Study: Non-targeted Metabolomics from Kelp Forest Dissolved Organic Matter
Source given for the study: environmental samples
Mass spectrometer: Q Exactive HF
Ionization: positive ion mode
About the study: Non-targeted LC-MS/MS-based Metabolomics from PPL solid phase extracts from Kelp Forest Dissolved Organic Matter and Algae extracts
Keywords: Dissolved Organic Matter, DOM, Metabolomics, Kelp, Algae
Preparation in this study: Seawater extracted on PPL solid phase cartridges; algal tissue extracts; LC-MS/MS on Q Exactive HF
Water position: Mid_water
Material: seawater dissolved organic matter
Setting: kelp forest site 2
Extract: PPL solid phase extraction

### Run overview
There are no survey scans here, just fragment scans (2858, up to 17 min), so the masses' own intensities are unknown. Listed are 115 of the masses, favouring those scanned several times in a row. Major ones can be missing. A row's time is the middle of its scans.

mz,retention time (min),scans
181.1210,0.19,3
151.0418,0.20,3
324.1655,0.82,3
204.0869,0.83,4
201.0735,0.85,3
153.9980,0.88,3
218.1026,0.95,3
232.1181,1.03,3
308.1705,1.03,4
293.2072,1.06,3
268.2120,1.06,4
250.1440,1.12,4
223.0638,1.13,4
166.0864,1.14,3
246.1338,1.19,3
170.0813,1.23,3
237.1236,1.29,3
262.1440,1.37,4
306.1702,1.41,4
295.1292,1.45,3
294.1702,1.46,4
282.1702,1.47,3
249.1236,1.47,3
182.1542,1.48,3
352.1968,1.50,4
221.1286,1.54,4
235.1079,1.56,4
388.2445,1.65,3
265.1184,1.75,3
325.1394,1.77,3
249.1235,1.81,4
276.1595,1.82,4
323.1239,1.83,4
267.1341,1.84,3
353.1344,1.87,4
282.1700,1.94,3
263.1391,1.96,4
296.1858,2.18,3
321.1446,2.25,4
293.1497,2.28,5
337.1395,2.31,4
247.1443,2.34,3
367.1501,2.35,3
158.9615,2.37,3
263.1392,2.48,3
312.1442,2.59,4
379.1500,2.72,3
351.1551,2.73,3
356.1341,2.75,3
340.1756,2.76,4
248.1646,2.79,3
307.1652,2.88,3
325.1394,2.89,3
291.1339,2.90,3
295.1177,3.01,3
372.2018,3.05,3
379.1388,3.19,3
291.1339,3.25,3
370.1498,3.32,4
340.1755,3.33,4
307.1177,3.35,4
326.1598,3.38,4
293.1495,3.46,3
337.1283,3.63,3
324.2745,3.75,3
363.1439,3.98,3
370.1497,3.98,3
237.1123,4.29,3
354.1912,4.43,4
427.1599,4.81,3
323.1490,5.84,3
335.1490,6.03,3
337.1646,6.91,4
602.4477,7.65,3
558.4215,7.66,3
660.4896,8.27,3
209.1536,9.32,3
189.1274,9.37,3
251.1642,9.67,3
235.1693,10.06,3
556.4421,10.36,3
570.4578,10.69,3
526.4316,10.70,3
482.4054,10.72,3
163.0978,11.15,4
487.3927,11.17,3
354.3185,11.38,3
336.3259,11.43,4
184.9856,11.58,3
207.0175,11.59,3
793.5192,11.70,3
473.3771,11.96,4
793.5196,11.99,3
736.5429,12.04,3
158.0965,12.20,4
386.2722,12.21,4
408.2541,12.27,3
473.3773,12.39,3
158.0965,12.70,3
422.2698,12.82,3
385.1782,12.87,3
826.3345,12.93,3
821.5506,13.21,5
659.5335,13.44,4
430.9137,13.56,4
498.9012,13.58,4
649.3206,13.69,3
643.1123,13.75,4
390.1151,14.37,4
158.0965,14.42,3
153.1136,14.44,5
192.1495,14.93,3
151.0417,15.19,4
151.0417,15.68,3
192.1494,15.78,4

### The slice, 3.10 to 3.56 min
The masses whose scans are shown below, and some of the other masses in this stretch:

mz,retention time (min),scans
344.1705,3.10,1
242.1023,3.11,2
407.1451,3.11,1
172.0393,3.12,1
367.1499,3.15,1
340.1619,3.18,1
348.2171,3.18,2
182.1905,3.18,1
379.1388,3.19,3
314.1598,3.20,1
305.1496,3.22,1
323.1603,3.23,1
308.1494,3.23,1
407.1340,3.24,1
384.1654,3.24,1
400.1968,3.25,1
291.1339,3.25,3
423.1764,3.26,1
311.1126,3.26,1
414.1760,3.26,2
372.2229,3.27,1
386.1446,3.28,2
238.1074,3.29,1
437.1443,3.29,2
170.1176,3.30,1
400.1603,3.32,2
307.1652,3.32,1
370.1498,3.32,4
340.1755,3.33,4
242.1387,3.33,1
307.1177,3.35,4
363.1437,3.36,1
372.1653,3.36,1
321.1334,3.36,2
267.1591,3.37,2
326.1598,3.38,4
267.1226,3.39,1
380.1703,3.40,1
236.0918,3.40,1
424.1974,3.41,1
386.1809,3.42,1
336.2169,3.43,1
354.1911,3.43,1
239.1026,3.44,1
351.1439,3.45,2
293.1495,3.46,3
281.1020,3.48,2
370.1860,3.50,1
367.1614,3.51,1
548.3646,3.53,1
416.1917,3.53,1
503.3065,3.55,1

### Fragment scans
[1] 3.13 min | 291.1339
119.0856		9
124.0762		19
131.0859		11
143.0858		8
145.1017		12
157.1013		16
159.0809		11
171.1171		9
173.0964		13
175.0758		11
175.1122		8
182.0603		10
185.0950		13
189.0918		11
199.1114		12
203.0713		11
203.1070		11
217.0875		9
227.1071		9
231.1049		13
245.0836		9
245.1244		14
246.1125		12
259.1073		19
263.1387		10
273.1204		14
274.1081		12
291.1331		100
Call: Composition C15H19N2O4+; not identified further. Confidence 0.91.
Peak assignments:
  291.1331 = precursor
  274.1081 = C15H16NO4+ loss of NH3
  246.1125 = C14H16NO3+ loss of CH3NO
  217.0875 = C13H13O3+ loss of C2H6N2O
  203.1070 = C13H15O2+ loss of C2H4N2O2
  203.0713 = C12H11O3+ loss of C3H8N2O
  199.1114 = C14H15O+ loss of CH4N2O3
  189.0918 = C12H13O2+
  182.0603 = C12H8NO+
  175.1122 = C12H15O+
  175.0758 = C11H11O2+
  173.0964 = C12H13O+
  171.1171 = C13H15+
  159.0809 = C11H11O+
  157.1013 = C12H13+
  145.1017 = C11H13+
  143.0858 = C11H11+
  131.0859 = C10H11+
  124.0762 = C7H10NO+
  119.0856 = C9H11+

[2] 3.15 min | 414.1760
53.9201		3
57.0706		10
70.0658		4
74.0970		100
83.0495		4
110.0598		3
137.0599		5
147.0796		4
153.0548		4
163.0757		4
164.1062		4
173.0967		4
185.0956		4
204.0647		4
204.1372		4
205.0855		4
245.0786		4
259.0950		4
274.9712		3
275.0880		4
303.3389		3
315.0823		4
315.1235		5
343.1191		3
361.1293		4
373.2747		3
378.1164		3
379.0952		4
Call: Composition C19H28NO9+; not identified further. Confidence 0.92.
Peak assignments:
  361.1293 = C19H21O7+ loss of 2 H2O + NH3
  315.1235 = C18H19O5+
  173.0967 = C12H13O+
  153.0548 = C8H9O3+
  137.0599 = C8H9O2+
  57.0706 = C4H9+

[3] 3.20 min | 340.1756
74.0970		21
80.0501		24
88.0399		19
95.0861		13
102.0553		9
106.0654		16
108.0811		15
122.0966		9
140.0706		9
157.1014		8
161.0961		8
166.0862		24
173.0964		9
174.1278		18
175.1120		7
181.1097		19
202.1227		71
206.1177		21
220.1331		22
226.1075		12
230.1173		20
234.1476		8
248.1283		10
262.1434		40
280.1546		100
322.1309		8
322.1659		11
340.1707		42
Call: Likely formula C17H25NO6 ([M+H]+, ion C17H26NO6+). Confidence 0.92. Likely class: Carboxylic acids and derivatives.
Peak assignments:
  322.1659 = C17H24NO5+ loss of H2O
  280.1546 = C15H22NO4+ loss of C2H4O2
  248.1283 = C14H18NO3+ loss of C3H8O3
  230.1173 = C14H16NO2+
  226.1075 = C11H16NO4+
  220.1331 = C13H18NO2+
  206.1177 = C12H16NO2+
  202.1227 = C13H16NO+
  181.1097 = C10H15NO2+•
  175.1120 = C12H15O+
  174.1278 = C12H16N+
  173.0964 = C12H13O+
  166.0862 = C9H12NO2+
  161.0961 = C11H13O+
  157.1014 = C12H13+
  140.0706 = C7H10NO2+
  122.0966 = C8H12N+
  108.0811 = C7H10N+
  106.0654 = C7H8N+
  102.0553 = C4H8NO2+
  95.0861 = C7H11+
  88.0399 = C3H6NO2+
  80.0501 = C5H6N+
  74.0970 = C4H12N+

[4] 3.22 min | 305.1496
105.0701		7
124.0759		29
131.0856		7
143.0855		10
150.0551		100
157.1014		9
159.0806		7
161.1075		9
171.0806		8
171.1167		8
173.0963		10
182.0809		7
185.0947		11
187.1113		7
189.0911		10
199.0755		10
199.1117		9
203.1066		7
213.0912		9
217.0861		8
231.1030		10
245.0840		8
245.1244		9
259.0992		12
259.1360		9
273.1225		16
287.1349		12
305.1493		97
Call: Composition C16H21N2O4+; not identified further. This ion alone may not settle the call. Confidence 0.95.
Peak assignments:
  305.1493 = precursor
  231.1030 = C14H15O3+ loss of C2H6N2O
  217.0861 = C13H13O3+ loss of C3H8N2O
  213.0912 = C14H13O2+ loss of C2H8N2O2
  203.1066 = C13H15O2+
  199.1117 = C14H15O+
  199.0755 = C13H11O2+
  189.0911 = C12H13O2+
  187.1113 = C13H15O+
  182.0809 = C9H12NO3+
  173.0963 = C12H13O+
  171.1167 = C13H15+
  171.0806 = C12H11O+
  161.1075 = C10H13N2+
  159.0806 = C11H11O+
  157.1014 = C12H13+
  150.0551 = C8H8NO2+
  143.0855 = C11H11+
  131.0856 = C10H11+
  124.0759 = C7H10NO+
  105.0701 = C8H9+

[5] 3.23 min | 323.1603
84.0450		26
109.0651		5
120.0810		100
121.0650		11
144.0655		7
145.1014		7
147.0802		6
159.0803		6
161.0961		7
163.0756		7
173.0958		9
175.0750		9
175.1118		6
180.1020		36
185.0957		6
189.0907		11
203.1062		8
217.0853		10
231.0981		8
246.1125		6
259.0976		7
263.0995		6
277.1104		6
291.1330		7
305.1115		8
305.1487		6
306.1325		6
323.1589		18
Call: Likely formula C16H22N2O5 ([M+H]+, ion C16H23N2O5+). Confidence 0.91. Likely class: Carboxylic acids and derivatives. A better scan would help confirm this.
Peak assignments:
  323.1589 = precursor
  259.0976 = C15H15O4+
  246.1125 = C14H16NO3+ loss of C2H7NO2
  231.0981 = C9H15N2O5+ loss of C7H8
  189.0907 = C12H13O2+
  185.0957 = C13H13O+
  180.1020 = C10H14NO2+
  175.1118 = C12H15O+
  175.0750 = C11H11O2+
  173.0958 = C12H13O+
  163.0756 = C10H11O2+
  161.0961 = C11H13O+
  159.0803 = C11H11O+
  147.0802 = C10H11O+
  145.1014 = C11H13+
  144.0655 = C6H10NO3+
  121.0650 = C8H9O+
  120.0810 = C8H10N+
  109.0651 = C7H9O+
  84.0450 = C4H6NO+

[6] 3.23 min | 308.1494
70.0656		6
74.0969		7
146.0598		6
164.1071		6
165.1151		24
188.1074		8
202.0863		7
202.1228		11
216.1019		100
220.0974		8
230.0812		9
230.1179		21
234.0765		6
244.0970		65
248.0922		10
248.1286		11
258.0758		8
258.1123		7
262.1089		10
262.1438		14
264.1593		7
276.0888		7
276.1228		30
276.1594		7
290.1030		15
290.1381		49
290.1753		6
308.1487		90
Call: Composition C16H22NO5+; not identified further. Confidence 1.00.
Peak assignments:
  308.1487 = precursor
  264.1593 = C15H22NO3+ loss of CO2
  262.1438 = C15H20NO3+ loss of CH2O2
  262.1089 = C14H16NO4+ loss of C2H6O
  258.1123 = C15H16NO3+
  248.1286 = C14H18NO3+ loss of C2H4O2
  248.0922 = C13H14NO4+ loss of C3H8O
  244.0970 = C14H14NO3+
  234.0765 = C12H12NO4+ loss of C4H10O
  230.1179 = C14H16NO2+ loss of C2H6O3
  230.0812 = C13H12NO3+
  220.0974 = C12H14NO3+ loss of C4H8O2
  216.1019 = C13H14NO2+ loss of C3H8O3
  202.1228 = C13H16NO+
  202.0863 = C12H12NO2+
  188.1074 = C12H14NO+
  165.1151 = C10H15NO+•
  164.1071 = C10H14NO+
  146.0598 = C9H8NO+
  74.0969 = C4H12N+
  70.0656 = C4H8N+

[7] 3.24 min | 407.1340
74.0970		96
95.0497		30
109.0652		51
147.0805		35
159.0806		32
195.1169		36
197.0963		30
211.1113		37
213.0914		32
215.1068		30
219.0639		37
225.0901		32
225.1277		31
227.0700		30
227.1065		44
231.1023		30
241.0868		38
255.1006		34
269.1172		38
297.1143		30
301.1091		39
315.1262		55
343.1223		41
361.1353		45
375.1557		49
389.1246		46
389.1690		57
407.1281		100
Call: Ion formula probably C20H23O9+.

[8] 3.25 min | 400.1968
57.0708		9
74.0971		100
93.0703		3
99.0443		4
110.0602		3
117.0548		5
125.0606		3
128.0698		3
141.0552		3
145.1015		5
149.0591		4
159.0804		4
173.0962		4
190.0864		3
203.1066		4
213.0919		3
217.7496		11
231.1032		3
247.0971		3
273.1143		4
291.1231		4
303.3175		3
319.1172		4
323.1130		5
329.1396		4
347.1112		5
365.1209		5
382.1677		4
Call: Ion formula probably C19H30NO8+. A better scan would help confirm this. Confidence 0.84.
Peak assignments:
  323.1130 = C16H19O7+
  145.1015 = C11H13+
  117.0548 = C5H9O3+
  57.0708 = C4H9+

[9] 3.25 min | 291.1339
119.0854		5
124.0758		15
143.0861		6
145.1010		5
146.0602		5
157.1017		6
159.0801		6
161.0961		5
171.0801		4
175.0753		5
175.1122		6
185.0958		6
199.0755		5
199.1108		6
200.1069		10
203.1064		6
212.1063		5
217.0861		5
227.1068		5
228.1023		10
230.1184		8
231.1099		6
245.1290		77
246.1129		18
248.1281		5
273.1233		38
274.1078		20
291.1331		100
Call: Composition C15H19N2O4+; not identified further. Confidence 0.99.
Peak assignments:
  291.1331 = precursor
  274.1078 = C15H16NO4+ loss of NH3
  273.1233 = C15H17N2O3+ loss of H2O
  248.1281 = C14H18NO3+ loss of HNCO
  246.1129 = C14H16NO3+ loss of CH3NO
  245.1290 = C14H17N2O2+ loss of CH2O2
  230.1184 = C14H16NO2+ loss of CH3NO2
  228.1023 = C14H14NO2+ loss of CH5NO2
  217.0861 = C13H13O3+ loss of C2H6N2O
  203.1064 = C13H15O2+ loss of C2H4N2O2
  200.1069 = C13H14NO+ loss of C2H5NO3
  199.0755 = C13H11O2+ loss of C2H8N2O2
  185.0958 = C13H13O+
  175.1122 = C12H15O+
  175.0753 = C11H11O2+
  171.0801 = C12H11O+
  161.0961 = C11H13O+
  159.0801 = C11H11O+
  157.1017 = C12H13+
  146.0602 = C9H8NO+
  145.1010 = C11H13+
  143.0861 = C11H11+
  124.0758 = C7H10NO+
  119.0854 = C9H11+

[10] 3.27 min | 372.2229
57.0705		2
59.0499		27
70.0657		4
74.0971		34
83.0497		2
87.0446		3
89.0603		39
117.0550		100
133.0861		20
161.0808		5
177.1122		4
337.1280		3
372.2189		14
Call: Composition C15H34NO9+; not identified further. Confidence 0.99. Likely class: Carboxylic acids and derivatives.
Peak assignments:
  161.0808 = C7H13O4+
  133.0861 = C6H13O3+
  117.0550 = C5H9O3+
  89.0603 = C4H9O2+
  59.0499 = C3H7O+

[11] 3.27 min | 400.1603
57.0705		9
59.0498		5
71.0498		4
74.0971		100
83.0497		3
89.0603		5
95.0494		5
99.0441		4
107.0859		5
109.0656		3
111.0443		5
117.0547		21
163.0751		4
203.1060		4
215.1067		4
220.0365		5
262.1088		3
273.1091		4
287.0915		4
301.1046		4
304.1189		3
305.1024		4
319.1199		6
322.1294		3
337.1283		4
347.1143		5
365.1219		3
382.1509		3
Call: Composition C18H26NO9+; not identified further. Confidence 0.99.
Peak assignments:
  347.1143 = C18H19O7+ loss of 2 H2O + NH3
  337.1283 = C17H21O7+ loss of CH5NO2
  305.1024 = C16H17O6+
  287.0915 = C16H15O5+
  117.0547 = C5H9O3+
  111.0443 = C6H7O2+
  107.0859 = C8H11+
  95.0494 = C6H7O+
  89.0603 = C4H9O2+
  59.0498 = C3H7O+
  57.0705 = C4H9+

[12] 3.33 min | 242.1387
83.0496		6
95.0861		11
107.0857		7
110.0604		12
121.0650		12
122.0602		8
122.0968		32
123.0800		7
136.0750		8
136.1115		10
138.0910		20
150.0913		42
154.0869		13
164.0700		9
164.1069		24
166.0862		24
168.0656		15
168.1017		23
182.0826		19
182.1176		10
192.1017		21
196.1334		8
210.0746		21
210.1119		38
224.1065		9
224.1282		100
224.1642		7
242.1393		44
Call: Likely formula C12H19NO4 ([M+H]+, ion C12H20NO4+). Confidence 0.88.
Peak assignments:
  242.1393 = precursor
  224.1282 = C12H18NO3+ loss of H2O
  196.1334 = C11H18NO2+ loss of CH2O2
  192.1017 = C11H14NO2+
  182.1176 = C10H16NO2+ loss of C2H4O2
  182.0826 = C9H12NO3+ loss of C3H8O
  168.1017 = C9H14NO2+ loss of C3H6O2
  168.0656 = C8H10NO3+ loss of C4H10O
  166.0862 = C9H12NO2+ loss of C3H8O2
  164.1069 = C10H14NO+ loss of C2H6O3
  154.0869 = C8H12NO2+ loss of C4H8O2
  150.0913 = C9H12NO+ loss of C3H8O3
  138.0910 = C8H12NO+
  123.0800 = C8H11O+
  122.0968 = C8H12N+
  122.0602 = C7H8NO+
  121.0650 = C8H9O+
  110.0604 = C6H8NO+
  107.0857 = C8H11+
  95.0861 = C7H11+
  83.0496 = C5H7O+

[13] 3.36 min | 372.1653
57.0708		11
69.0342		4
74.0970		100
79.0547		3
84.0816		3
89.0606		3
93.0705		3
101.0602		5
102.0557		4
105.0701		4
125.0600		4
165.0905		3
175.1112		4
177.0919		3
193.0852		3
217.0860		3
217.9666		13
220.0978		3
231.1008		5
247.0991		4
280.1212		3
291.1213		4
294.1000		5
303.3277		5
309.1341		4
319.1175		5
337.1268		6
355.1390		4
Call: Ion formula probably C17H26NO8+. This ion alone may not settle the call. Confidence 0.79.
Peak assignments:
  309.1341 = C16H21O6+ loss of CH5NO2
  125.0600 = C7H9O2+
  101.0602 = C5H9O2+
  74.0970 = C4H12N+
  57.0708 = C4H9+

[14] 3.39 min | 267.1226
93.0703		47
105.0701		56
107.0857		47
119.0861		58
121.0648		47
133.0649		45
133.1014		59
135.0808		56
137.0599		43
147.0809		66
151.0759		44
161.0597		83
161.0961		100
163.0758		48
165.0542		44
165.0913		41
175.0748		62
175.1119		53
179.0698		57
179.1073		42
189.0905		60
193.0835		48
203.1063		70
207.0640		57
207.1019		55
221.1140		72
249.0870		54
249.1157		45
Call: Likely formula C14H18O5 ([M+H]+, ion C14H19O5+). Confidence 0.86.
Ranked candidates for C14H18O5 [M+H]+:
  0.17 CC1C(=O)OC2C(=O)C3(CCC(=O)O3)C(C)CCC12
  0.83 other
Peak assignments:
  207.1019 = C12H15O3+ loss of C2H4O2
  203.1063 = C13H15O2+ loss of CH2O2 + H2O
  179.1073 = C11H15O2+ loss of C3H4O3
  179.0698 = C10H11O3+ loss of C4H8O2
  175.1119 = C12H15O+ loss of C2H4O4
  165.0913 = C10H13O2+
  165.0542 = C9H9O3+
  163.0758 = C10H11O2+
  161.0961 = C11H13O+
  161.0597 = C10H9O2+
  151.0759 = C9H11O2+
  147.0809 = C10H11O+
  137.0599 = C8H9O2+
  135.0808 = C9H11O+
  133.1014 = C10H13+
  133.0649 = C9H9O+
  121.0648 = C8H9O+
  119.0861 = C9H11+
  107.0857 = C8H11+
  105.0701 = C8H9+
  93.0703 = C7H9+

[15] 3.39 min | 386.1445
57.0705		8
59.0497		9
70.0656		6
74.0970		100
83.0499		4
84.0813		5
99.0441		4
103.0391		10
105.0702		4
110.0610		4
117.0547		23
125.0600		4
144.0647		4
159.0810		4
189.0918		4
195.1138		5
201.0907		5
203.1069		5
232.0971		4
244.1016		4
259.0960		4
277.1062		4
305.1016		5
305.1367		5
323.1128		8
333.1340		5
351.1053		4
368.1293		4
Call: Ion formula probably C17H24NO9+. Confidence 0.81.
Peak assignments:
  323.1128 = C16H19O7+ loss of CH5NO2
  203.1069 = C13H15O2+
  201.0907 = C13H13O2+
  159.0810 = C11H11O+
  125.0600 = C7H9O2+
  117.0547 = C5H9O3+
  110.0610 = C6H8NO+
  105.0702 = C8H9+
  103.0391 = C4H7O3+
  84.0813 = C5H10N+
  74.0970 = C4H12N+
  70.0656 = C4H8N+
  59.0497 = C3H7O+
  57.0705 = C4H9+

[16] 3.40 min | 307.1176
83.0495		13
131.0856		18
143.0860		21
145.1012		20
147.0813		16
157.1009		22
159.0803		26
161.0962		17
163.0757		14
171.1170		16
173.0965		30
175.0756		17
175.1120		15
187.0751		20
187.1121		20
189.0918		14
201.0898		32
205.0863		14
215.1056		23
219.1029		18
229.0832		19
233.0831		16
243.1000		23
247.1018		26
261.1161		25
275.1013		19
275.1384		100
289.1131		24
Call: Losses from the precursor: C5H8O4 to 175.0756, C6H8O6 to 131.0856. By mass alone: 171.1170 C13H15+, 161.0962 C11H13O+, 145.1012 C11H13+, 143.0860 C11H11+, 131.0856 C10H11+, 83.0495 C5H7O+. No formula scored well. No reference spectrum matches.

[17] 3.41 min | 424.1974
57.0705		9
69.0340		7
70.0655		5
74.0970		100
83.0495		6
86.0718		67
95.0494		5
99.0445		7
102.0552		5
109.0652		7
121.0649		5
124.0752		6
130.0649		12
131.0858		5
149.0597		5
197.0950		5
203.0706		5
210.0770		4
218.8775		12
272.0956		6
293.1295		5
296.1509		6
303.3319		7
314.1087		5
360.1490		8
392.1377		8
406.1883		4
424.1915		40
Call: By mass alone: 109.0652 C7H9O+, 99.0445 C5H7O2+, 86.0718 C3H8N3+, 83.0495 C5H7O+, 74.0970 C4H12N+, 70.0655 C4H8N+, 69.0340 C4H5O+, 57.0705 C4H9+. Formula candidates: C22H26N5O4+ 0.13. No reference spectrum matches.

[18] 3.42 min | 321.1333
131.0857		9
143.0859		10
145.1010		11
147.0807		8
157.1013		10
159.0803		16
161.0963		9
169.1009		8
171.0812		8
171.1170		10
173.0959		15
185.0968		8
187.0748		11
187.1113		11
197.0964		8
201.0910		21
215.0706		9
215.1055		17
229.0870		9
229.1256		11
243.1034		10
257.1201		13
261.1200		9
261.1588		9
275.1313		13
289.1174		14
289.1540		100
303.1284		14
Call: Likely formula C17H20O6 ([M+H]+, ion C17H21O6+).

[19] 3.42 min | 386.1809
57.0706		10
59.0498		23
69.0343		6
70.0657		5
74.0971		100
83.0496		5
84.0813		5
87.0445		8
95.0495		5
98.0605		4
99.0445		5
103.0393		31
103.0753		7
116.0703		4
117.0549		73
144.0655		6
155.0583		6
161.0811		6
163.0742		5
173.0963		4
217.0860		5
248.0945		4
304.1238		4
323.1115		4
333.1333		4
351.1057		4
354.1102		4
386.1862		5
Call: Ion formula probably C18H28NO8+. Confidence 0.78.
Peak assignments:
  386.1862 = precursor
  173.0963 = C12H13O+
  161.0811 = C7H13O4+
  117.0549 = C5H9O3+
  103.0753 = C5H11O2+
  103.0393 = C4H7O3+
  99.0445 = C5H7O2+
  95.0495 = C6H7O+
  87.0445 = C4H7O2+
  83.0496 = C5H7O+
  69.0343 = C4H5O+
  59.0498 = C3H7O+
  57.0706 = C4H9+

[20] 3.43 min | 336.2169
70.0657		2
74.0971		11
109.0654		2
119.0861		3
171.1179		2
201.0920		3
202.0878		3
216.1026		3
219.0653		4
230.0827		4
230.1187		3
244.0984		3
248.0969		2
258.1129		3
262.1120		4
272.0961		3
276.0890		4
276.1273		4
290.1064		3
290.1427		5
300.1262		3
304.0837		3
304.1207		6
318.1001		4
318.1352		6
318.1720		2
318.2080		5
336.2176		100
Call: Ion formula probably C19H30NO4+.

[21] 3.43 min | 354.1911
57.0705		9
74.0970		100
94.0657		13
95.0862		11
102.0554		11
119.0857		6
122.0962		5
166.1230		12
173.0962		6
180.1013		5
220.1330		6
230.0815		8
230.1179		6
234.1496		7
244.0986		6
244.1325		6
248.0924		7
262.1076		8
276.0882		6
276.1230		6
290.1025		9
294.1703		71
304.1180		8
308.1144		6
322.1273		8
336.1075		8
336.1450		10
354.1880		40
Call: Ion formula probably C18H28NO6+. A better scan would help confirm this. Confidence 0.80.
Peak assignments:
  354.1880 = precursor
  294.1703 = C16H24NO4+ loss of C2H4O2
  276.1230 = C15H18NO4+
  234.1496 = C14H20NO2+
  220.1330 = C13H18NO2+
  173.0962 = C12H13O+
  166.1230 = C10H16NO+
  122.0962 = C8H12N+
  119.0857 = C9H11+
  102.0554 = C4H8NO2+
  95.0862 = C7H11+
  94.0657 = C6H8N+
  74.0970 = C4H12N+
  57.0705 = C4H9+

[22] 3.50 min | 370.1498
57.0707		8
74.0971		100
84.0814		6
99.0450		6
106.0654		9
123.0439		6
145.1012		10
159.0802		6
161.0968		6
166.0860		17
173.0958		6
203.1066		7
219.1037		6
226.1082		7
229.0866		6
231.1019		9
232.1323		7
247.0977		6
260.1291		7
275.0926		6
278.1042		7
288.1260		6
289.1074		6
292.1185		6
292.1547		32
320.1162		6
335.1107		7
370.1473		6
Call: Ion formula probably C17H24NO8+. Confidence 0.80.
Peak assignments:
  370.1473 = precursor
  292.1547 = C16H22NO4+ loss of CH2O4
  292.1185 = C15H18NO5+ loss of C2H6O3
  289.1074 = C16H17O5+
  275.0926 = C15H15O5+
  260.1291 = C15H18NO3+
  247.0977 = C14H15O4+
  231.1019 = C14H15O3+
  229.0866 = C14H13O3+
  226.1082 = C11H16NO4+
  203.1066 = C13H15O2+
  173.0958 = C12H13O+
  166.0860 = C9H12NO2+
  161.0968 = C11H13O+
  159.0802 = C11H11O+
  145.1012 = C11H13+
  123.0439 = C7H7O2+
  106.0654 = C7H8N+
  99.0450 = C5H7O2+
  84.0814 = C5H10N+
  74.0971 = C4H12N+
  57.0707 = C4H9+

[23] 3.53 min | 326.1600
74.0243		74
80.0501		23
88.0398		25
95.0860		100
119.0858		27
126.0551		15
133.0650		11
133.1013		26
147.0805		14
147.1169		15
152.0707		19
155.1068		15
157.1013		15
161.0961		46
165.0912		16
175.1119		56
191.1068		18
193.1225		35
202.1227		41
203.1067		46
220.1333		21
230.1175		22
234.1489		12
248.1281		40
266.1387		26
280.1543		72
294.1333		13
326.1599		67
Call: Likely formula C16H23NO6 ([M+H]+, ion C16H24NO6+). Confidence 0.96. Likely class: Carboxylic acids and derivatives.
Ranked candidates for C16H23NO6 [M+H]+:
  0.08 COC(=O)C(C)C=CC=C(C)C1CNC(C(=O)O)C1CC(=O)O (in silico)
  0.04 CC(=CC=CC(C)(C)C(=O)O)C1CNC(C(=O)O)C1CC(=O)O
  0.03 COC(=O)C1NCC(C(C)=CC=CC(C)C(=O)O)C1CC(=O)O (in silico)
  0.03 COC(=O)CC1C(C(C)=CC=CC(C)C(=O)O)CNC1C(=O)O (in silico)
  0.82 other
Peak assignments:
  326.1599 = precursor
  280.1543 = C15H22NO4+ loss of CH2O2
  266.1387 = C14H20NO4+ loss of C2H4O2
  248.1281 = C14H18NO3+ loss of C2H6O3
  234.1489 = C14H20NO2+ loss of C2H4O4
  230.1175 = C14H16NO2+
  220.1333 = C13H18NO2+
  203.1067 = C13H15O2+
  202.1227 = C13H16NO+
  193.1225 = C12H17O2+
  191.1068 = C12H15O2+
  175.1119 = C12H15O+
  165.0912 = C10H13O2+
  161.0961 = C11H13O+
  157.1013 = C12H13+
  155.1068 = C9H15O2+
  152.0707 = C8H10NO2+
  147.1169 = C11H15+
  147.0805 = C10H11O+
  133.1013 = C10H13+
  133.0650 = C9H9O+
  126.0551 = C6H8NO2+
  119.0858 = C9H11+
  95.0860 = C7H11+
  88.0398 = C3H6NO2+
  80.0501 = C5H6N+
  74.0243 = C2H4NO2+

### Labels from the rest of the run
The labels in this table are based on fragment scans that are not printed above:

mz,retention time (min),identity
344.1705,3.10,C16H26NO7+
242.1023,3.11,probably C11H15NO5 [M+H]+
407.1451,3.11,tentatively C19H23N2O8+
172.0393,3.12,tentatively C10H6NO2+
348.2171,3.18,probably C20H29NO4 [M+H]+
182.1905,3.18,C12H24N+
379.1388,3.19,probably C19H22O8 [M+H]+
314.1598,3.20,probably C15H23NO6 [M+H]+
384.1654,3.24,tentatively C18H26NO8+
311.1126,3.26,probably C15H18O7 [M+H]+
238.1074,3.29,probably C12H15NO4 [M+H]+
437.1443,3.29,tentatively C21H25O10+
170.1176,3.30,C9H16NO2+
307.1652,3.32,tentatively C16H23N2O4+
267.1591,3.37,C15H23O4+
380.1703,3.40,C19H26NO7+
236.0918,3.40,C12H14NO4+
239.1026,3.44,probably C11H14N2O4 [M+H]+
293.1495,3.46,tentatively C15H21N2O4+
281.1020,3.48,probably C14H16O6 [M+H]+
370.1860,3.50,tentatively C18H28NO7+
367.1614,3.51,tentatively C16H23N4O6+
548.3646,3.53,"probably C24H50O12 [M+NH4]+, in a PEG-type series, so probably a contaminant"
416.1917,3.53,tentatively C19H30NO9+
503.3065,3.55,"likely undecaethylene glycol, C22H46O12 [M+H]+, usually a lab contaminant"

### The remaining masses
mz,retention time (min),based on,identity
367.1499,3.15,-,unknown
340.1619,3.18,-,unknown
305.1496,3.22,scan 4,probably C16H21N2O4+
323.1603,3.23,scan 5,probably C16H22N2O5 [M+H]+
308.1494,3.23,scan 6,C16H22NO5+
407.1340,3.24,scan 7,tentatively C20H23O9+
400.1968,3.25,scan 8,tentatively C19H30NO8+
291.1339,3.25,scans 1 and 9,C15H19N2O4+
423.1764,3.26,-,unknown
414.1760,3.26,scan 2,C19H28NO9+
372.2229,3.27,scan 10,"C15H34NO9+, in a PEG-type series, so probably a contaminant"
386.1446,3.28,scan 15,tentatively C17H24NO9+
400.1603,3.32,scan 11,C18H26NO9+
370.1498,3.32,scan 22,tentatively C17H24NO8+
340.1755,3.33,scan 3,probably C17H25NO6 [M+H]+
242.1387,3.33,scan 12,probably C12H19NO4 [M+H]+
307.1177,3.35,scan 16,unknown
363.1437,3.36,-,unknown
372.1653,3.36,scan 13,tentatively C17H26NO8+
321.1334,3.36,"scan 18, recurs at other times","probably C17H20O6 [M+H]+ (perhaps background, or a peak's tail)"
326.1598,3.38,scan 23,probably C16H23NO6 [M+H]+
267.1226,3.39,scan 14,probably C14H18O5 [M+H]+
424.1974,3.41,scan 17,unknown
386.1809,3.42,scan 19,tentatively C18H28NO8+
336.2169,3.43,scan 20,tentatively C19H30NO4+
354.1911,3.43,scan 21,tentatively C18H28NO6+
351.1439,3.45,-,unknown